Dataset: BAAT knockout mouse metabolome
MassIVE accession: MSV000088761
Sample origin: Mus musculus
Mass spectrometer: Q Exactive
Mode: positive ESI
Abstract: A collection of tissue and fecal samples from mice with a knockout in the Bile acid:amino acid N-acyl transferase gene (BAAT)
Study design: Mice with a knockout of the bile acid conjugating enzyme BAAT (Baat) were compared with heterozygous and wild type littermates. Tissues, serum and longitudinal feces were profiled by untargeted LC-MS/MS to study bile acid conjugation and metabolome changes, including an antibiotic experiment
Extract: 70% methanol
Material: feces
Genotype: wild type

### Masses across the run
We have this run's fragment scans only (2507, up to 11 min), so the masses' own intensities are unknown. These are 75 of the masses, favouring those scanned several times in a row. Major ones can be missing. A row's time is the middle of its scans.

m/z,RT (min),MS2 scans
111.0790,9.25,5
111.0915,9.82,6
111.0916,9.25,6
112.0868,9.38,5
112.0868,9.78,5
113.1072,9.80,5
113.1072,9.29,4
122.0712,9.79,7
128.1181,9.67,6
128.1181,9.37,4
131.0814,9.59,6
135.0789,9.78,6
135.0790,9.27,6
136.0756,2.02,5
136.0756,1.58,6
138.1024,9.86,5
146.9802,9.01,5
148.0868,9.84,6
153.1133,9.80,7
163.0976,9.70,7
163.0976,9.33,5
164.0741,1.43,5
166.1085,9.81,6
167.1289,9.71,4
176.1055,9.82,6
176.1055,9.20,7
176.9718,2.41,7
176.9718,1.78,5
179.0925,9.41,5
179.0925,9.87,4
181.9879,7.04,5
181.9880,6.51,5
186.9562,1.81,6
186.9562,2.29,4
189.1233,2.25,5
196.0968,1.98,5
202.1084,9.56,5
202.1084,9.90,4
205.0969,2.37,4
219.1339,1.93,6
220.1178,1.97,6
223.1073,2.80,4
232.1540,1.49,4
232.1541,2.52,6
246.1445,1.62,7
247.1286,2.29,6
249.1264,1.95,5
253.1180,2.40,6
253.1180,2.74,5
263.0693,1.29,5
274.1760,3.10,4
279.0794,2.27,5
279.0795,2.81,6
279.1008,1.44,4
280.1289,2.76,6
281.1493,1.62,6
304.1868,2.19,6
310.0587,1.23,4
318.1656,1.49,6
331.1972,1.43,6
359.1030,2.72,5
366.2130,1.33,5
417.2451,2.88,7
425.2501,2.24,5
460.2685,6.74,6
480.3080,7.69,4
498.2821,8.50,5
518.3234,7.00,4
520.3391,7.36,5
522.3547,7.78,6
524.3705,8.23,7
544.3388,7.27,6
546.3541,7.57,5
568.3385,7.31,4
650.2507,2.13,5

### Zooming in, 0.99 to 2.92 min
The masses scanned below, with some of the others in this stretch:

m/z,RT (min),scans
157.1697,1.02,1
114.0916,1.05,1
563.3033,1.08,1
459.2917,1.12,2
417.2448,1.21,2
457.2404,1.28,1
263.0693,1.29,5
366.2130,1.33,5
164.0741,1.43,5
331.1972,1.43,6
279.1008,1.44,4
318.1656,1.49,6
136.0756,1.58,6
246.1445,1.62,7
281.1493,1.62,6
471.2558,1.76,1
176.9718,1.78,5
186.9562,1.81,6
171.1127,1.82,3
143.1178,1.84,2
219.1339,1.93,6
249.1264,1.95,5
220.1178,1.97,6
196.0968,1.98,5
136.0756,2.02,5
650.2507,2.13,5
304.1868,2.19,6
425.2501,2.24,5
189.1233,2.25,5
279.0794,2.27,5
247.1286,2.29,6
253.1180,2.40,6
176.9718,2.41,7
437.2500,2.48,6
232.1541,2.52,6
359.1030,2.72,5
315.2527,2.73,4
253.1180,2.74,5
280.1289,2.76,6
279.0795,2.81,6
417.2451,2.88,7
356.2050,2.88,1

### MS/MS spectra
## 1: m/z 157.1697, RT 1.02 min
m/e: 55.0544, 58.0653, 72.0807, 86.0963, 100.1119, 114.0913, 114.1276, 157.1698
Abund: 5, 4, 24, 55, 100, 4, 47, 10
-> Ion C9H21N2+, likely [M+H]+ of C9H20N2; structure open.
Annotated peaks:
- m/z 157.1698 C9H21N2+ precursor
- m/z 114.1276 C7H16N+
- m/z 100.1119 C6H14N+
- m/z 86.0963 C5H12N+
- m/z 72.0807 C4H10N+
- m/z 55.0544 C4H7+

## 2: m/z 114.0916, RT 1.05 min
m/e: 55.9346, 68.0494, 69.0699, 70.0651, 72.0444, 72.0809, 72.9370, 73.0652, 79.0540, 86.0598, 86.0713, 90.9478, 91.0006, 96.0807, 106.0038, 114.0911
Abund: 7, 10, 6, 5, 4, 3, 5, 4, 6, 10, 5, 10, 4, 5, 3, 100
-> Ion formula probably C6H12NO+.
Annotated peaks:
- m/z 114.0911 C6H12NO+ precursor
- m/z 96.0807 C6H10N+
- m/z 86.0598 C4H8NO+
- m/z 79.0540 C6H7+
- m/z 73.0652 C4H9O+
- m/z 72.0809 C4H10N+
- m/z 72.0444 C3H6NO+
- m/z 70.0651 C4H8N+
- m/z 69.0699 C5H9+
- m/z 68.0494 C4H6N+

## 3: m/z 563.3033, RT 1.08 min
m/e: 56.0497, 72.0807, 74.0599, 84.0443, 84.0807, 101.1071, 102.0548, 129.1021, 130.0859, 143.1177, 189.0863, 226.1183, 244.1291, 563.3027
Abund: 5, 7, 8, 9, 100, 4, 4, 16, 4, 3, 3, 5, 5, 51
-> Small ions: 129.1021 C6H13N2O+, 84.0807 C5H10N+, 84.0443 C4H6NO+, 74.0599 C3H8NO+, 72.0807 C4H10N+. Often a marker: 84.0807 (lysine or pipecolate immonium); isomers are possible.

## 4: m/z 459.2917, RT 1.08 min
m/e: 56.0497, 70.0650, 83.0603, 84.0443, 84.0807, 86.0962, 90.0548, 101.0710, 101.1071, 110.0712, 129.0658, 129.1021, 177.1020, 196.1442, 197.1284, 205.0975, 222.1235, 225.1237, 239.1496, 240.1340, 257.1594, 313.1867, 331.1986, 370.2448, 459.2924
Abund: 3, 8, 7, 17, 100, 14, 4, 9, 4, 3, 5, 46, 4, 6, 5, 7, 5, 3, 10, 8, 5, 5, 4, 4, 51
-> Ion C20H39N6O6+, likely [M+H]+ of C20H38N6O6; structure open.
Possible structures for C20H38N6O6 [M+H]+ (probability):
- 11% CC(C)CC(NC(=O)C(CCC(N)=O)NC(=O)C(N)CCCCN)C(=O)NC(C)C(=O)O (in silico)
- 4% CCC(C)C(NC(=O)C(CCC(N)=O)NC(=O)C(N)CCCCN)C(=O)NC(C)C(=O)O (in silico)
- 85% something else
Annotated peaks:
- m/z 459.2924 C20H39N6O6+ precursor
- m/z 370.2448 C17H32N5O4+
- m/z 313.1867 C14H25N4O4+
- m/z 240.1340 C11H18N3O3+
- m/z 222.1235 C11H16N3O2+
- m/z 205.0975 C11H13N2O2+
- m/z 197.1284 C10H17N2O2+
- m/z 196.1442 C10H18N3O+
- m/z 129.1021 C6H13N2O+
- m/z 129.0658 C5H9N2O2+
- m/z 101.0710 C4H9N2O+
- m/z 90.0548 C3H8NO2+
- m/z 86.0962 C5H12N+
- m/z 84.0807 C5H10N+
- m/z 84.0443 C4H6NO+
- m/z 83.0603 C4H7N2+
- m/z 70.0650 C4H8N+

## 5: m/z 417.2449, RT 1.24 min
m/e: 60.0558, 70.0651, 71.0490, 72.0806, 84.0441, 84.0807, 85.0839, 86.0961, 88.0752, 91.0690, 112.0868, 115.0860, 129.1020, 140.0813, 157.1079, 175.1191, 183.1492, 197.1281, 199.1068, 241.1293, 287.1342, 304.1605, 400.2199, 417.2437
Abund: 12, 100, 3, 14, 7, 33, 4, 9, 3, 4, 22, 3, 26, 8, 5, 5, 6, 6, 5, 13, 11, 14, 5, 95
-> [M+H]+ of C17H32N6O6; a weak lead is Arg-Glu-Ile, CCC(C)C(NC(=O)C(CCC(=O)O)NC(=O)C(N)CCCN=C(N)N)C(=O)O or something close to it. Class: Polypeptides.
Possible structures for C17H32N6O6 [M+H]+ (probability):
- 18% Arg-Glu-Ile, CCC(C)C(NC(=O)C(CCC(=O)O)NC(=O)C(N)CCCN=C(N)N)C(=O)O
- 11% Arg-Glu-Leu, CC(C)CC(NC(=O)C(CCC(=O)O)NC(=O)C(N)CCCN=C(N)N)C(=O)O
- 71% something else
Annotated peaks:
- m/z 417.2437 C17H33N6O6+ precursor
- m/z 400.2199 C17H30N5O6+
- m/z 304.1605 C11H22N5O5+
- m/z 287.1342 C11H19N4O5+
- m/z 241.1293 C10H17N4O3+
- m/z 199.1068 C9H15N2O3+
- m/z 197.1281 C10H17N2O2+
- m/z 183.1492 C10H19N2O+
- m/z 175.1191 C6H15N4O2+
- m/z 157.1079 C6H13N4O+
- m/z 140.0813 C6H10N3O+
- m/z 129.1020 C6H13N2O+
- m/z 112.0868 C5H10N3+
- m/z 86.0961 C5H12N+
- m/z 84.0807 C5H10N+
- m/z 84.0441 C4H6NO+
- m/z 72.0806 C4H10N+
- m/z 70.0651 C4H8N+

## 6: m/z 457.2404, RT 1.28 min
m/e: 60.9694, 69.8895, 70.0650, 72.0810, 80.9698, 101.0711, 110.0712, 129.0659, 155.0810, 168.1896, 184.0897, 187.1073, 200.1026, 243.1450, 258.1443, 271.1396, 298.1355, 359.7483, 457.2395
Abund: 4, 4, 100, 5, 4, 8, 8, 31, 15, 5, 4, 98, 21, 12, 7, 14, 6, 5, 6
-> Small ions: 155.0810 C7H11N2O2+, 129.0659 C5H9N2O2+, 110.0712 C5H8N3+, 101.0711 C4H9N2O+, 70.0650 C4H8N+. Often a marker: 70.0650 (proline immonium); isomers are possible. Tentative formulas, best first: C19H33N6O7+, score 0.23.

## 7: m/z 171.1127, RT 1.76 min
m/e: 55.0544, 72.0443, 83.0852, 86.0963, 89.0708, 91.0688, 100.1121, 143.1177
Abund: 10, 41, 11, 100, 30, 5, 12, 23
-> The ion is C8H15N2O2+.
Annotated peaks:
- m/z 143.1177 C7H15N2O+
- m/z 100.1121 C6H14N+
- m/z 89.0708 C3H9N2O+
- m/z 86.0963 C5H12N+
- m/z 83.0852 C6H11+
- m/z 72.0443 C3H6NO+
- m/z 55.0544 C4H7+

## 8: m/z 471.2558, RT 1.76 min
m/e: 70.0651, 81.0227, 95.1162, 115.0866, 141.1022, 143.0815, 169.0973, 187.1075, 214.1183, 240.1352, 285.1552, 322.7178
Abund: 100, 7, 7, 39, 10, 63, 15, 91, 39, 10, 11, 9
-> Ion C20H35N6O7+, likely [M+H]+ of C20H34N6O7; structure open. Class: Polypeptides.
Possible structures for C20H34N6O7 [M+H]+ (probability):
- 21% CC(N)C(=O)NC(C)C(=O)NC(C)C(=O)NC(C)C(=O)N1CCCC1C(=O)NC(C)C(=O)O (in silico)
- 79% something else
Annotated peaks:
- m/z 285.1552 C12H21N4O4+
- m/z 214.1183 C9H16N3O3+
- m/z 187.1075 C8H15N2O3+
- m/z 169.0973 C8H13N2O2+
- m/z 143.0815 C6H11N2O2+
- m/z 141.1022 C7H13N2O+
- m/z 115.0866 C5H11N2O+
- m/z 70.0651 C4H8N+

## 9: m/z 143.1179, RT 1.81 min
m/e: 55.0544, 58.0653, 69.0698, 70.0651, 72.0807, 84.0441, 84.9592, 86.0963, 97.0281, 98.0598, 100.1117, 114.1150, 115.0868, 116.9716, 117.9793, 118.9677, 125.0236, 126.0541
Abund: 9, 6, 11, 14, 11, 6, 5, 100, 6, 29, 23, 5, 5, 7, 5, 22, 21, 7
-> The ion is C7H15N2O+. May be an in-source fragment.
Annotated peaks:
- m/z 115.0868 C5H11N2O+
- m/z 100.1117 C6H14N+
- m/z 98.0598 C5H8NO+
- m/z 86.0963 C5H12N+
- m/z 84.0441 C4H6NO+
- m/z 72.0807 C4H10N+
- m/z 70.0651 C4H8N+
- m/z 69.0698 C5H9+
- m/z 58.0653 C3H8N+
- m/z 55.0544 C4H7+

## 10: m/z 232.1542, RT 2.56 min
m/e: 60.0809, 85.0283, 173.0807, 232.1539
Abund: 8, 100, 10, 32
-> C11H22NO4, seen as [M]+: CAR 4:0. The spectrum gives chain length, not branching or attachment site. Belongs to acylcarnitine.
Annotated peaks:
- m/z 232.1539 C11H22NO4+ precursor
- m/z 173.0807 C8H13O4+
- m/z 85.0283 C4H5O2+
- m/z 60.0809 C3H10N+

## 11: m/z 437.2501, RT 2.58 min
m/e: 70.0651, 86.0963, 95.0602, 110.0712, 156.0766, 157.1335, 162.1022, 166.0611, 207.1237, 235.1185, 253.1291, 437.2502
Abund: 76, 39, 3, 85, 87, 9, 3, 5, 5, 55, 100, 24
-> Ion C20H33N6O5+, likely [M+H]+ of C20H32N6O5; structure open. Class: Polypeptides.
Possible structures for C20H32N6O5 [M+H]+ (probability):
- 8% CCC(C)C(NC(=O)C(C)N)C(=O)N1CCCC1C(=O)NC(Cc1cnc[nH]1)C(=O)O (in silico)
- 7% CC(C)CC(NC(=O)C(C)N)C(=O)N1CCCC1C(=O)NC(Cc1cnc[nH]1)C(=O)O (in silico)
- 85% something else
Annotated peaks:
- m/z 437.2502 C20H33N6O5+ precursor
- m/z 253.1291 C11H17N4O3+
- m/z 235.1185 C11H15N4O2+
- m/z 207.1237 C10H15N4O+
- m/z 166.0611 C7H8N3O2+
- m/z 157.1335 C8H17N2O+
- m/z 156.0766 C6H10N3O2+
- m/z 110.0712 C5H8N3+
- m/z 86.0963 C5H12N+
- m/z 70.0651 C4H8N+

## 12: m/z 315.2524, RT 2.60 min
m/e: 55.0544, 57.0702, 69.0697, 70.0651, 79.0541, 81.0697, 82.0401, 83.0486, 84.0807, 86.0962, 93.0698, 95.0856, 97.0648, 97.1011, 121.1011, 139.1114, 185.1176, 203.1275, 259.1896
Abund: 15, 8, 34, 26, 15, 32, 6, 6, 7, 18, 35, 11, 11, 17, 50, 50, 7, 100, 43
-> Putatively Dibutyl sebacate (C18H34O4, [M+H]+): O=C(CCCCCCCCC(=O)OCCCC)OCCCC. (Lipids and lipid-like molecules > Fatty Acyls).
Annotated peaks:
- m/z 259.1896 C14H27O4+
- m/z 203.1275 C10H19O4+
- m/z 185.1176 C10H17O3+
- m/z 139.1114 C9H15O+
- m/z 121.1011 C9H13+
- m/z 97.1011 C7H13+
- m/z 97.0648 C6H9O+
- m/z 95.0856 C7H11+
- m/z 93.0698 C7H9+
- m/z 83.0486 C5H7O+
- m/z 81.0697 C6H9+
- m/z 79.0541 C6H7+
- m/z 69.0697 C5H9+
- m/z 57.0702 C4H9+
- m/z 55.0544 C4H7+

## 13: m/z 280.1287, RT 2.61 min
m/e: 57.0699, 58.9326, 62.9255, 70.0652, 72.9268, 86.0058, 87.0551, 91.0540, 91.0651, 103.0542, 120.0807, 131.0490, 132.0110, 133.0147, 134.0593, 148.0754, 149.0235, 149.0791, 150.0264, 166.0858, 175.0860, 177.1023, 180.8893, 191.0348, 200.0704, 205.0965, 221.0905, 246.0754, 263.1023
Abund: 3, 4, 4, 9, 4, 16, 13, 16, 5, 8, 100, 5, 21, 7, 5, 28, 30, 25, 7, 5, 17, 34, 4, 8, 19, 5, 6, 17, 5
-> Ion C13H18N3O4+, likely [M+H]+ of C13H17N3O4; structure open. Class: Carboxylic acids and derivatives.
Annotated peaks:
- m/z 263.1023 C13H15N2O4+
- m/z 205.0965 C11H13N2O2+
- m/z 200.0704 C12H10NO2+
- m/z 177.1023 C10H13N2O+
- m/z 175.0860 C10H11N2O+
- m/z 166.0858 C9H12NO2+
- m/z 149.0235 C8H5O3+
- m/z 148.0754 C9H10NO+
- m/z 134.0593 C8H8NO+
- m/z 131.0490 C9H7O+
- m/z 120.0807 C8H10N+
- m/z 103.0542 C8H7+
- m/z 91.0540 C7H7+
- m/z 87.0551 C3H7N2O+
- m/z 70.0652 C4H8N+

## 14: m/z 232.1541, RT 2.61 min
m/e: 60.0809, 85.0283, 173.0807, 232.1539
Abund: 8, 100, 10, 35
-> [M]+ of CAR 4:0, C11H22NO4; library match, given at the level the spectrum supports. Belongs to acylcarnitine.
Annotated peaks:
- m/z 232.1539 C11H22NO4+ precursor
- m/z 173.0807 C8H13O4+
- m/z 85.0283 C4H5O2+
- m/z 60.0809 C3H10N+

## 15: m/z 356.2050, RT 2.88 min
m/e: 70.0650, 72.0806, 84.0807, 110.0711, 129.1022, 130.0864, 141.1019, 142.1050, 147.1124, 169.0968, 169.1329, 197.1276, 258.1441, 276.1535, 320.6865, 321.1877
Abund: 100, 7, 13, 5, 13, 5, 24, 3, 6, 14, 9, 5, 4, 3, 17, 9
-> Small ions: 169.1329 C9H17N2O+, 169.0968 C8H13N2O2+, 147.1124 C6H15N2O2+, 141.1019 C7H13N2O+, 130.0864 C6H12NO2+, 129.1022 C6H13N2O+, 84.0807 C5H10N+, 72.0806 C4H10N+, 70.0650 C4H8N+. Often a marker: 70.0650 (proline immonium); isomers are possible.

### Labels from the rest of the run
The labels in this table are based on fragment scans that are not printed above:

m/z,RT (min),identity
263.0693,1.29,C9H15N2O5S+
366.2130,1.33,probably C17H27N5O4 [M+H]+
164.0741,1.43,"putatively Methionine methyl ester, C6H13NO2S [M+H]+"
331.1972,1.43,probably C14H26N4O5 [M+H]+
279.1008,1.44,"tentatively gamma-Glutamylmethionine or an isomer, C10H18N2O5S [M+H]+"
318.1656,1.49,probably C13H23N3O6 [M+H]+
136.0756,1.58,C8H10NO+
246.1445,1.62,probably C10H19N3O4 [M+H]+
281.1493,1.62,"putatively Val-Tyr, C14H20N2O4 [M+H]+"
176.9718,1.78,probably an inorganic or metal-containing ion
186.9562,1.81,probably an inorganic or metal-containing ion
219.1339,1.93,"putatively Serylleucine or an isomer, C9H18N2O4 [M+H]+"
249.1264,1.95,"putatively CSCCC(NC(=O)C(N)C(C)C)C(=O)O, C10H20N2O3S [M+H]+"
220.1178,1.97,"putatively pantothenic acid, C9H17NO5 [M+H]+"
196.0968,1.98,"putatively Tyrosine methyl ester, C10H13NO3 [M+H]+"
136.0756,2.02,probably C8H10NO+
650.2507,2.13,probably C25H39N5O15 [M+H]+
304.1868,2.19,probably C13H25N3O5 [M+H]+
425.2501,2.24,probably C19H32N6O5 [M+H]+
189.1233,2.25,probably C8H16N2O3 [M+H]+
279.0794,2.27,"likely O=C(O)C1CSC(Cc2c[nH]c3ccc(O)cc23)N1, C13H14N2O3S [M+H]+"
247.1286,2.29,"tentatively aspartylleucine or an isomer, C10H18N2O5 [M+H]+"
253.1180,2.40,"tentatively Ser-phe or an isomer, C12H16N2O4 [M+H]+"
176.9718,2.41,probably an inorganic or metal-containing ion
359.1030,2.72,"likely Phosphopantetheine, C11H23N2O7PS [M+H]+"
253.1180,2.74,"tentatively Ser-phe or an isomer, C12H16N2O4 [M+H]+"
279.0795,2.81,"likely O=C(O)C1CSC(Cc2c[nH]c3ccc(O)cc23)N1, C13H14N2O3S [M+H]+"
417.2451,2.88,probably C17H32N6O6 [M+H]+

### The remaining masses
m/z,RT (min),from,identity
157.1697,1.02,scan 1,probably C9H20N2 [M+H]+
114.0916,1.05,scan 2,tentatively C6H12NO+
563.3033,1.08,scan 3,not assigned
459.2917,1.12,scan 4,probably C20H38N6O6 [M+H]+
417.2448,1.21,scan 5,"tentatively Arg-Glu-Ile or an isomer, C17H32N6O6 [M+H]+"
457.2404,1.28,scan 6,not assigned
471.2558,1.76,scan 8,probably C20H34N6O7 [M+H]+
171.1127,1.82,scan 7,C8H15N2O2+
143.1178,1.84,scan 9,C7H15N2O+
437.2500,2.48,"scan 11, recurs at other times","probably C20H32N6O5 [M+H]+ (perhaps background, or a peak's tail)"
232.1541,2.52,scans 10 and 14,"putatively CAR 4:0, C11H22NO4 [M]+"
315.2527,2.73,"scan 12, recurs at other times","putatively Dibutyl sebacate, C18H34O4 [M+H]+, usually a lab contaminant (perhaps background, or a peak's tail)"
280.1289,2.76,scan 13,probably C13H17N3O4 [M+H]+
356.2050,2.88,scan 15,not assigned